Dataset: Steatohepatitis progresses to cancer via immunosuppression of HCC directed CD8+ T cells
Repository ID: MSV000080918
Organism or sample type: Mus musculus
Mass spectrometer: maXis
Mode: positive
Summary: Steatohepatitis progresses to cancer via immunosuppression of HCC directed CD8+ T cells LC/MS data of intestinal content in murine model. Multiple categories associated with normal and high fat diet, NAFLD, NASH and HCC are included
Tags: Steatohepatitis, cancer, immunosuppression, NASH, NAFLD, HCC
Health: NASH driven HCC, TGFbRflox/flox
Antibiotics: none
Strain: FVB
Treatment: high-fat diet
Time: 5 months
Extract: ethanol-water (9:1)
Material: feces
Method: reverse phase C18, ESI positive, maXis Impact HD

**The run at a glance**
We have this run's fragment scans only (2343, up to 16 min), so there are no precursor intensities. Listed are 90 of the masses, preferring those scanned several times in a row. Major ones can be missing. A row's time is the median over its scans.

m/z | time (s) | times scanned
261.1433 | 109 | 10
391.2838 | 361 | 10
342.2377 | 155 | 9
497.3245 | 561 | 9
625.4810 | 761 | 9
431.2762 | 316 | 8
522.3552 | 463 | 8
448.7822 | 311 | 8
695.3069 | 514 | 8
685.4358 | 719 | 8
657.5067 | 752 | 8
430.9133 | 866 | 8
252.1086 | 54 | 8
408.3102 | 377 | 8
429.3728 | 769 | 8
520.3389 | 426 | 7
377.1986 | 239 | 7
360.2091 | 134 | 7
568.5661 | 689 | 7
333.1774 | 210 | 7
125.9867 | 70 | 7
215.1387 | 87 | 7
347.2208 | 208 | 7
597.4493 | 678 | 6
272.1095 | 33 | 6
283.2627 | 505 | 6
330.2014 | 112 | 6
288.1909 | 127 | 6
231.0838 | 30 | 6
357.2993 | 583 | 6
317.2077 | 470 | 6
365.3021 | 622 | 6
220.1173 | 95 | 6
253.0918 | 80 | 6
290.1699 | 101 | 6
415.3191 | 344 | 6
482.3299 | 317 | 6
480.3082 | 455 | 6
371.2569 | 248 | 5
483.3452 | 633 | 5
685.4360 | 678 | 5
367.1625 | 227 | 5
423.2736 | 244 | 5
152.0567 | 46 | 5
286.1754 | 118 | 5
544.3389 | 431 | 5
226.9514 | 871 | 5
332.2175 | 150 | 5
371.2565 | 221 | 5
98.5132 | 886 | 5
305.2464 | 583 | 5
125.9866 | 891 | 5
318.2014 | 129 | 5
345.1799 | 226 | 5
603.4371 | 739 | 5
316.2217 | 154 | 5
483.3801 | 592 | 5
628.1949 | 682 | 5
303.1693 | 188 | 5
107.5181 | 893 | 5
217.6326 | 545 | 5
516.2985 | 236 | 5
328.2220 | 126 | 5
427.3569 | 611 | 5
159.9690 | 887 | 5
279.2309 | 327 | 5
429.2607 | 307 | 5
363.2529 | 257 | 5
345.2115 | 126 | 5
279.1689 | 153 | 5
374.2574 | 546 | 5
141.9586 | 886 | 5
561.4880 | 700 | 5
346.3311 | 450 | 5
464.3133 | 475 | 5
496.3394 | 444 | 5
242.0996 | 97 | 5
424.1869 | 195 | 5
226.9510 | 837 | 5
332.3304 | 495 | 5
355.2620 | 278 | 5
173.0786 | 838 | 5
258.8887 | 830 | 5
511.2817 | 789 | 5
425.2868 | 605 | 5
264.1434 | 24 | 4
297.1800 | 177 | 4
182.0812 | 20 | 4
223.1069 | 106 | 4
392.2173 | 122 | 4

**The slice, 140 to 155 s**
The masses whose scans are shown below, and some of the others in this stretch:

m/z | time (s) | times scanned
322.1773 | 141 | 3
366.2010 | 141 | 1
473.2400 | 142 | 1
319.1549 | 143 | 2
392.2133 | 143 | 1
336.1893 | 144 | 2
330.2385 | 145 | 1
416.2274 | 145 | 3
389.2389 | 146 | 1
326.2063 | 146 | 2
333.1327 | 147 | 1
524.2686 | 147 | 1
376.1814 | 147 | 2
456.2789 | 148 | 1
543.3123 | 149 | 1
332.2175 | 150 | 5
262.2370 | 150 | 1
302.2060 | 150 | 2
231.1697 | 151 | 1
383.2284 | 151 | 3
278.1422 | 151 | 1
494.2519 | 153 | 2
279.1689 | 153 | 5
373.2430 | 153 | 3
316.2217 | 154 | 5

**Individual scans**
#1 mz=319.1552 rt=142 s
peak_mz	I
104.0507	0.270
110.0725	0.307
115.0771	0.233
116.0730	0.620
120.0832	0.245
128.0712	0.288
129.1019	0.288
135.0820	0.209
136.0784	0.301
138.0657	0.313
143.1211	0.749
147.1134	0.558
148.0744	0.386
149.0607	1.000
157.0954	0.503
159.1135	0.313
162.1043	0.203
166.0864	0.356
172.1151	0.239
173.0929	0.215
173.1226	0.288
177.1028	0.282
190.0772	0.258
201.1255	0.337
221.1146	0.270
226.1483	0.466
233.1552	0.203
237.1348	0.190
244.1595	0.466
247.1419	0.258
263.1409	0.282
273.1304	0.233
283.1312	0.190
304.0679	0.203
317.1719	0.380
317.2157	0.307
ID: Precursor loses C3H2O3 to 233.1552. By mass alone: 128.0712 C6H10NO2+.

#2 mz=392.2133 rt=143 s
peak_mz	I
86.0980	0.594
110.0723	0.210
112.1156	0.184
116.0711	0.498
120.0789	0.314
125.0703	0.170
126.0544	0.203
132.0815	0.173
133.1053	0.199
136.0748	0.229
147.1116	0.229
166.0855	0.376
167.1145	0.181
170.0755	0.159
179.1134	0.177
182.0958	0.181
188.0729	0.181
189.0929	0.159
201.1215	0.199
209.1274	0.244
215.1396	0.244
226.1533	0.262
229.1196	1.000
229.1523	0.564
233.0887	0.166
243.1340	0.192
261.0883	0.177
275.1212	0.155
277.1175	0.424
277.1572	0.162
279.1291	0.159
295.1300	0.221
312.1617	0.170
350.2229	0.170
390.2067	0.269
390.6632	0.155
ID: By mass alone: 147.1116 C6H15N2O2+, 132.0815 C9H10N+, 116.0711 C5H10NO2+.

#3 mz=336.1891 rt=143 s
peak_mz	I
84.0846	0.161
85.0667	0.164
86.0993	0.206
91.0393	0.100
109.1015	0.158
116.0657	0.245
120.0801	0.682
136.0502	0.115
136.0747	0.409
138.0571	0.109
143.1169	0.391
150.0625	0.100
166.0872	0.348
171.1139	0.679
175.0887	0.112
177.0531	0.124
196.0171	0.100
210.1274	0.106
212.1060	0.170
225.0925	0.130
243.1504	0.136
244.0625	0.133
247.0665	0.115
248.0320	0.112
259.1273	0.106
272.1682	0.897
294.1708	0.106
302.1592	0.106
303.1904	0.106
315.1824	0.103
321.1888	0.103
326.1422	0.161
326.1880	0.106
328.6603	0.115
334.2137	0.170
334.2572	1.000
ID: Tentative composition C17H26N3O4+. This scan alone may not settle the call.

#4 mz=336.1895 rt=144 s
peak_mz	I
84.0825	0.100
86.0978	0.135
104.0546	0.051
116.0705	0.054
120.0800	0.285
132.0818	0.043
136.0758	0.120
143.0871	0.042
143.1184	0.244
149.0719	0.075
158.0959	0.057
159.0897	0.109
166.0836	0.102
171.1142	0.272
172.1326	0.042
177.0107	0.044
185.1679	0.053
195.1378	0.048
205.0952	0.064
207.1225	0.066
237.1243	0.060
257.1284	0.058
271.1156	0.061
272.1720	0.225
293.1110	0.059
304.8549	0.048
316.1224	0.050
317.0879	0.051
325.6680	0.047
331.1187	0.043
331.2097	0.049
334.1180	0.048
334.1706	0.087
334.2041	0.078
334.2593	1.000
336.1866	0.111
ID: Tentative composition C17H26N3O4+. This scan alone may not settle the call.

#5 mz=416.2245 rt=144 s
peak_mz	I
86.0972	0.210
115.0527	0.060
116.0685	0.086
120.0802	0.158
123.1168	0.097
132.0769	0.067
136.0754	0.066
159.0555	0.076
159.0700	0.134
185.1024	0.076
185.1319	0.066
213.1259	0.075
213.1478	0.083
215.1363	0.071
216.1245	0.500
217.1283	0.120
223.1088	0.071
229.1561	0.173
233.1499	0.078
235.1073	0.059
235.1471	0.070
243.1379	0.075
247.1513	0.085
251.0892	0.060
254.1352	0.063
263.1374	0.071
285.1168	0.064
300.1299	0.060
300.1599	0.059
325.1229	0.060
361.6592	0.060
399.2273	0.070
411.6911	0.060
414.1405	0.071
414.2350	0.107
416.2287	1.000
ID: Precursor loses C8H13NO5 to 213.1478. By mass alone: 123.1168 C9H15+, 120.0802 C8H10N+, 86.0972 C5H12N+. Possible markers: 120.0802 (phenylalanine immonium), 86.0972 (leucine or isoleucine immonium).

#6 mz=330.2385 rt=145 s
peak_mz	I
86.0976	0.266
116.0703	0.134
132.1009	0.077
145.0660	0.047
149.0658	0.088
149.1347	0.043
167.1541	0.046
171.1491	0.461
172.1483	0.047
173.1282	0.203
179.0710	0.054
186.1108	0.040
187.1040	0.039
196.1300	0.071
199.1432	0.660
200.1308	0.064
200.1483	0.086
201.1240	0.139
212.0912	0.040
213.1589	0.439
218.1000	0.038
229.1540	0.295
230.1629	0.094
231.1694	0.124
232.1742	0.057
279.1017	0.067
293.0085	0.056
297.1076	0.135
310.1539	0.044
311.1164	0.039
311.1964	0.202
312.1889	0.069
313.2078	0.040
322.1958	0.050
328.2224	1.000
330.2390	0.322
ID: C16H32N3O4+; most likely C16H31N3O4 as [M+H]+. No structure assigned.
Peak assignments:
- 116.0703: C5H10NO2+
- 132.1009: C6H14NO2+
- 167.1541: C10H19N2+
- 171.1491: C9H19N2O+
- 173.1282: C8H17N2O2+
- 179.0710: C10H11O3+
- 196.1300: C6H18N3O4+
- 199.1432: C10H19N2O2+
- 201.1240: C9H17N2O3+
- 213.1589: C11H21N2O2+
- 229.1540: C11H21N2O3+
- 231.1694: C11H23N2O3+ (C5H9NO lost)
- 330.2390: C16H32N3O4+ precursor

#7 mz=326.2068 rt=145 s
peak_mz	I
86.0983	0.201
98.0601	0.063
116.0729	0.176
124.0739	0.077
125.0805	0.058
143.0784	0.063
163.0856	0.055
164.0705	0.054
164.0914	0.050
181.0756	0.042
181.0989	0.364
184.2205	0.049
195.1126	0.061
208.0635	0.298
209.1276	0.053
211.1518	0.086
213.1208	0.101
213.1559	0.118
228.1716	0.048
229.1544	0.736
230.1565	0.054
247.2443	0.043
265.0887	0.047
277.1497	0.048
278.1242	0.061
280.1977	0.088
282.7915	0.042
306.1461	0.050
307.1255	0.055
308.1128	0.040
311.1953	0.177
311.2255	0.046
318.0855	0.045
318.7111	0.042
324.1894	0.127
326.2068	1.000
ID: Tentative composition C16H28N3O4+.

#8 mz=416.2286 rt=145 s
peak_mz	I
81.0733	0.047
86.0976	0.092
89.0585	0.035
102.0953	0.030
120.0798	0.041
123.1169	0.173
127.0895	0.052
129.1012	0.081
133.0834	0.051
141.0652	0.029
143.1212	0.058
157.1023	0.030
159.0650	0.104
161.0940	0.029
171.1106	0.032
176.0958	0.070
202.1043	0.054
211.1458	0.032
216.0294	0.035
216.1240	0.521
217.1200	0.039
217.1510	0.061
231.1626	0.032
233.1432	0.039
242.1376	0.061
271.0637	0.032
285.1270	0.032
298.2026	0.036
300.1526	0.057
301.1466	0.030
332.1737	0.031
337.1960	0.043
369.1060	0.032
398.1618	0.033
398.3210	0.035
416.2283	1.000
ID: C20H34NO8+; most likely C20H33NO8 as [M+H]+. No structure assigned. This scan alone may not settle the call.
Peak assignments:
- 89.0585: C4H9O2+
- 120.0798: C8H10N+
- 123.1169: C9H15+
- 159.0650: C7H11O4+
- 216.0294: C11H6NO4+
- 216.1240: C10H18NO4+
- 242.1376: C12H20NO4+
- 298.2026: C16H28NO4+
- 416.2283: C20H34NO8+ precursor

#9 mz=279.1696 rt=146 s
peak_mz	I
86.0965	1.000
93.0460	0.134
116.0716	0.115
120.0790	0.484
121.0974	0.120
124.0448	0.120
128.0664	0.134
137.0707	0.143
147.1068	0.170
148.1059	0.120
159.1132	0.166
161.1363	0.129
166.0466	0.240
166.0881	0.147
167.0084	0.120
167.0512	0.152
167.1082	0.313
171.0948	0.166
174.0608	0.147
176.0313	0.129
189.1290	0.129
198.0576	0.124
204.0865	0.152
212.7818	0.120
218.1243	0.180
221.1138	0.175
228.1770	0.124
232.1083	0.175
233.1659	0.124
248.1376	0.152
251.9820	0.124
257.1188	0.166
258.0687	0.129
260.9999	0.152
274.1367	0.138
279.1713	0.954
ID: C15H23N2O3+; most likely C15H22N2O3 as [M+H]+. No structure assigned.

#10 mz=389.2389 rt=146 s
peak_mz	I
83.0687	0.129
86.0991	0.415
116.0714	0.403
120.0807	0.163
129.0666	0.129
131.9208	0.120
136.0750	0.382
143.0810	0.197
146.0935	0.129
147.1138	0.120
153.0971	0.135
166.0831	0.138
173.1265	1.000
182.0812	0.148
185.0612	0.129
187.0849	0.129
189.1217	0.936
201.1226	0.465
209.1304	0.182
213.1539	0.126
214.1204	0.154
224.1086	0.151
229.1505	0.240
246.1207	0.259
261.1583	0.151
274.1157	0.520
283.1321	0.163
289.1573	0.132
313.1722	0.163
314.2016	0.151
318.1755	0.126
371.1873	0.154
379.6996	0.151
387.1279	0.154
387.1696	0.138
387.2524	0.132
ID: Composition C17H33N4O6+; not identified further. This scan alone may not settle the call.

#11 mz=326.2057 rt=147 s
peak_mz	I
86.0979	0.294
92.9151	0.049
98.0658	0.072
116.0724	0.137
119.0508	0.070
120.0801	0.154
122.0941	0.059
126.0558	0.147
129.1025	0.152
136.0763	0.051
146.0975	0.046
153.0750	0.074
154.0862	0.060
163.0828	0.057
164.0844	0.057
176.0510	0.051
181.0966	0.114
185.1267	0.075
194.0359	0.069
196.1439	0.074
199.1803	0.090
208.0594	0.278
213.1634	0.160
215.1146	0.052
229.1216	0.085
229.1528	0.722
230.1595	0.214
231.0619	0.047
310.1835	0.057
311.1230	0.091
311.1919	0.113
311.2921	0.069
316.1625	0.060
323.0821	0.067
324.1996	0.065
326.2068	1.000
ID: Tentative composition C16H28N3O4+. This scan alone may not settle the call.

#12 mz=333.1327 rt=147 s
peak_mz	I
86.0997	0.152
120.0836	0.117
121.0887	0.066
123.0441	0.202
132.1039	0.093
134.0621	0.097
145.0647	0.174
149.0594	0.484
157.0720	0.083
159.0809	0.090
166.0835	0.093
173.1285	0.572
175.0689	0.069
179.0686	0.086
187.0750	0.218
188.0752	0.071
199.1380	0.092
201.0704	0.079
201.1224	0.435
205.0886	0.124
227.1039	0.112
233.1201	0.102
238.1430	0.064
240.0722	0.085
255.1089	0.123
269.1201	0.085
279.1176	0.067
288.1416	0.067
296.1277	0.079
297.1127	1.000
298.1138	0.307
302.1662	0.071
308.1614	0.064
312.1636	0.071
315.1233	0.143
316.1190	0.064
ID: Reads as calcium adduct ion (CaC12H25N2O6+).

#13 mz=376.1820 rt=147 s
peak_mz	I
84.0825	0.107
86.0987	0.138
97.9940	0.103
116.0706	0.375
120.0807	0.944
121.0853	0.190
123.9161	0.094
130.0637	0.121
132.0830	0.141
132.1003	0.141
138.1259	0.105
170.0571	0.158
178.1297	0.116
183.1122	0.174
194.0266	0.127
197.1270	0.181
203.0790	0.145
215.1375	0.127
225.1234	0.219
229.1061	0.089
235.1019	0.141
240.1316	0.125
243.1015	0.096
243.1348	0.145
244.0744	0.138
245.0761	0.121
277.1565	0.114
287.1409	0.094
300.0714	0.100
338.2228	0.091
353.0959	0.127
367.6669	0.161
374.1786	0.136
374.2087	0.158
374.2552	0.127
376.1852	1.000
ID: By mass alone: 120.0807 C8H10N+, 116.0706 C5H10NO2+. Possible markers: 120.0807 (phenylalanine immonium).

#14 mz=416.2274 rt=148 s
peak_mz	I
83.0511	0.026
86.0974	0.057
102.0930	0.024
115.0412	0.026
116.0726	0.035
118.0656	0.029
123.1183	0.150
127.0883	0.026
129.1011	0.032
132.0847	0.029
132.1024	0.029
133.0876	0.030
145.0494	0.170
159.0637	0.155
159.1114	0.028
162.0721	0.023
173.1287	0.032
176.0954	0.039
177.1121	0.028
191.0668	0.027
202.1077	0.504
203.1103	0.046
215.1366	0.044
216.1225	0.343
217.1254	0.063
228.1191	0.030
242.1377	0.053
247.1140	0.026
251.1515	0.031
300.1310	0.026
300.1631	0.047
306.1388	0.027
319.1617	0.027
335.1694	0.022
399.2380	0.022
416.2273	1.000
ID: C20H34NO8+; most likely C20H33NO8 as [M+H]+. No structure assigned. This scan alone may not settle the call.
Peak assignments:
- 86.0974: C5H12N+
- 118.0656: C8H8N+
- 132.1024: C6H14NO2+
- 145.0494: C6H9O4+
- 177.1121: C8H17O4+
- 202.1077: C9H16NO4+
- 216.1225: C10H18NO4+
- 242.1377: C12H20NO4+
- 300.1631: C11H26NO8+
- 335.1694: C15H27O8+ (C5H7N lost)
- 416.2273: C20H34NO8+ precursor

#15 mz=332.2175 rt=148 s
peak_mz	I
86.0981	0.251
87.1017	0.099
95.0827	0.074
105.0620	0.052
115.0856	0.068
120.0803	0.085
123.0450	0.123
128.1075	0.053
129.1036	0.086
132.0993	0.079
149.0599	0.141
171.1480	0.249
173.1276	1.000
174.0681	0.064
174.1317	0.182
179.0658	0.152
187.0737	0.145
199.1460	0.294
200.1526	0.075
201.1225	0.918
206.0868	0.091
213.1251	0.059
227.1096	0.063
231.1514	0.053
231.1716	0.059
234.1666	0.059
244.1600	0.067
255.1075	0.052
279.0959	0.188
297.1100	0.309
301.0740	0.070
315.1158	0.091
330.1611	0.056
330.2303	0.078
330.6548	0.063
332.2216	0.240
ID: Tentative composition C15H30N3O5+.
Structure candidates for C15H29N3O5 [M+H]+, most likely first:
- 0.19 Ser-Ile-Ile, CCC(C)C(NC(=O)C(NC(=O)C(N)CO)C(C)CC)C(=O)O
- 0.12 Ser-Ile-Leu, CCC(C)C(NC(=O)C(N)CO)C(=O)NC(CC(C)C)C(=O)O
- 0.11 Ser-Leu-Leu, CC(C)CC(NC(=O)C(CC(C)C)NC(=O)C(N)CO)C(=O)O
- 0.09 Thr-Val-Leu, CC(C)CC(NC(=O)C(NC(=O)C(N)C(C)O)C(C)C)C(=O)O
- 0.08 Ser-Leu-Ile, CCC(C)C(NC(=O)C(CC(C)C)NC(=O)C(N)CO)C(=O)O
- 0.41 other
Peak assignments:
- 115.0856: C5H11N2O+
- 120.0803: C8H10N+
- 123.0450: C7H7O2+
- 128.1075: C7H14NO+
- 149.0599: C9H9O2+
- 171.1480: C9H19N2O+
- 173.1276: C8H17N2O2+
- 179.0658: C5H11N2O5+
- 201.1225: C9H17N2O3+
- 231.1716: C11H23N2O3+
- 332.2216: C15H30N3O5+ precursor

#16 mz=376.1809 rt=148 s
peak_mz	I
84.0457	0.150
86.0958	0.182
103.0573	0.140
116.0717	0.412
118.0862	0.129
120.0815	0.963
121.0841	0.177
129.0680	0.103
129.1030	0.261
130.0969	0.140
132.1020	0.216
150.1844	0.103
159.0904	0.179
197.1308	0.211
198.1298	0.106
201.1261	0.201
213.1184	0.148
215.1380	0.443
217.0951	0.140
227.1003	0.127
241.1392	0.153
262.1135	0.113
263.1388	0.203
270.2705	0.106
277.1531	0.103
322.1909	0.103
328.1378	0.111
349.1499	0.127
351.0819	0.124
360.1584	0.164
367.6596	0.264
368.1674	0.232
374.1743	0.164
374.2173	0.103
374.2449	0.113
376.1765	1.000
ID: By mass alone: 130.0969 C5H12N3O+, 129.1030 C6H13N2O+, 120.0815 C8H10N+, 118.0862 C5H12NO2+, 116.0717 C5H10NO2+, 86.0958 C5H12N+. Possible markers: 120.0815 (phenylalanine immonium), 86.0958 (leucine or isoleucine immonium).

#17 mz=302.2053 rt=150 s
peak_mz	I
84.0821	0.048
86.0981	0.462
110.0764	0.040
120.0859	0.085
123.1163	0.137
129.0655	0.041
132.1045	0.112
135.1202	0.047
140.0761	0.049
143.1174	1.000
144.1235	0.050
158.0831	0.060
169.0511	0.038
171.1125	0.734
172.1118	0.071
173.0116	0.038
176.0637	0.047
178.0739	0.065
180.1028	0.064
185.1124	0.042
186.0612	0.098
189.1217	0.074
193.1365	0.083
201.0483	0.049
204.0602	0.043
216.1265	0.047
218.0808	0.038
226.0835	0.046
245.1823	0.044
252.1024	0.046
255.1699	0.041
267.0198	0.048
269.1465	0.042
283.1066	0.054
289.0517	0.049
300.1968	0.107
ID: C14H28N3O4+; most likely C14H27N3O4 as [M+H]+. No structure assigned. This scan alone may not settle the call.
Structure candidates for C14H27N3O4 [M+H]+, most likely first:
- 0.13 Ala-Leu-Val, CC(C)CC(NC(=O)C(C)N)C(=O)NC(C(=O)O)C(C)C
- 0.07 Ala-Ile-Val, CCC(C)C(NC(=O)C(C)N)C(=O)NC(C(=O)O)C(C)C
- 0.80 other
Peak assignments:
- 123.1163: C9H15+
- 129.0655: C5H9N2O2+
- 143.1174: C7H15N2O+
- 171.1125: C8H15N2O2+
- 172.1118: C12H14N+
- 255.1699: C13H23N2O3+ (CH5NO lost)

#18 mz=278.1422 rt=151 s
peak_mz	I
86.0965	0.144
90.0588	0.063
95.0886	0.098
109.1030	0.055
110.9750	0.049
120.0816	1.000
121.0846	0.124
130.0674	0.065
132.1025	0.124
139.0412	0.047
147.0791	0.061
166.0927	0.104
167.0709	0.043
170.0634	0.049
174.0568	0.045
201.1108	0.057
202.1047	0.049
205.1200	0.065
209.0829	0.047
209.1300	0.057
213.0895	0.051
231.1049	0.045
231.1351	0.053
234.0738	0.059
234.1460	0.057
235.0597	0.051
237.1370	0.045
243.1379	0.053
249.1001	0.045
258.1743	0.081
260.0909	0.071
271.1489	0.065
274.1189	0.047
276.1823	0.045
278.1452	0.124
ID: By mass alone: 132.1025 C6H14NO2+, 120.0816 C8H10N+, 86.0965 C5H12N+. Possible markers: 120.0816 (phenylalanine immonium). Ranked ion formulas (unconfirmed): C12H24NO4S+, score 0.09.

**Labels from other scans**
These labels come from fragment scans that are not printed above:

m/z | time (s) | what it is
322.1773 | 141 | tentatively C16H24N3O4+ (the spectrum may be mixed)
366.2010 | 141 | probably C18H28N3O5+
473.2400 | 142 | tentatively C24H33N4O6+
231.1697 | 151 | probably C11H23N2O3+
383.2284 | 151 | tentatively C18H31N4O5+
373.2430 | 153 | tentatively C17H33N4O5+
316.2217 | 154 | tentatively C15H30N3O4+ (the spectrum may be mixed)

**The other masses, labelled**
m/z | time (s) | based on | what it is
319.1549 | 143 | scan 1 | unlabelled
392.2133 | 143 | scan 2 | unlabelled
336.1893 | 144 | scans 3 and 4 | tentatively C17H26N3O4+
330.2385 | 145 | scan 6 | probably C16H31N3O4 [M+H]+
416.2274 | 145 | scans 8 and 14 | probably C20H33NO8 [M+H]+
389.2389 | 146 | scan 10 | probably C17H33N4O6+
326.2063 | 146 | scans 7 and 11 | tentatively C16H28N3O4+
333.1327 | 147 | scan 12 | probably a calcium adduct ion
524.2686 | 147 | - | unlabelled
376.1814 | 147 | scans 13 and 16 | unlabelled
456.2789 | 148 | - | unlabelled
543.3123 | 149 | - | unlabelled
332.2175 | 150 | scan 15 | tentatively C15H30N3O5+
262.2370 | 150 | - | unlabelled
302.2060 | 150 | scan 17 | probably C14H27N3O4 [M+H]+
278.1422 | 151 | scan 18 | unlabelled
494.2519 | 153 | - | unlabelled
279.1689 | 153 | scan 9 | probably C15H22N2O3 [M+H]+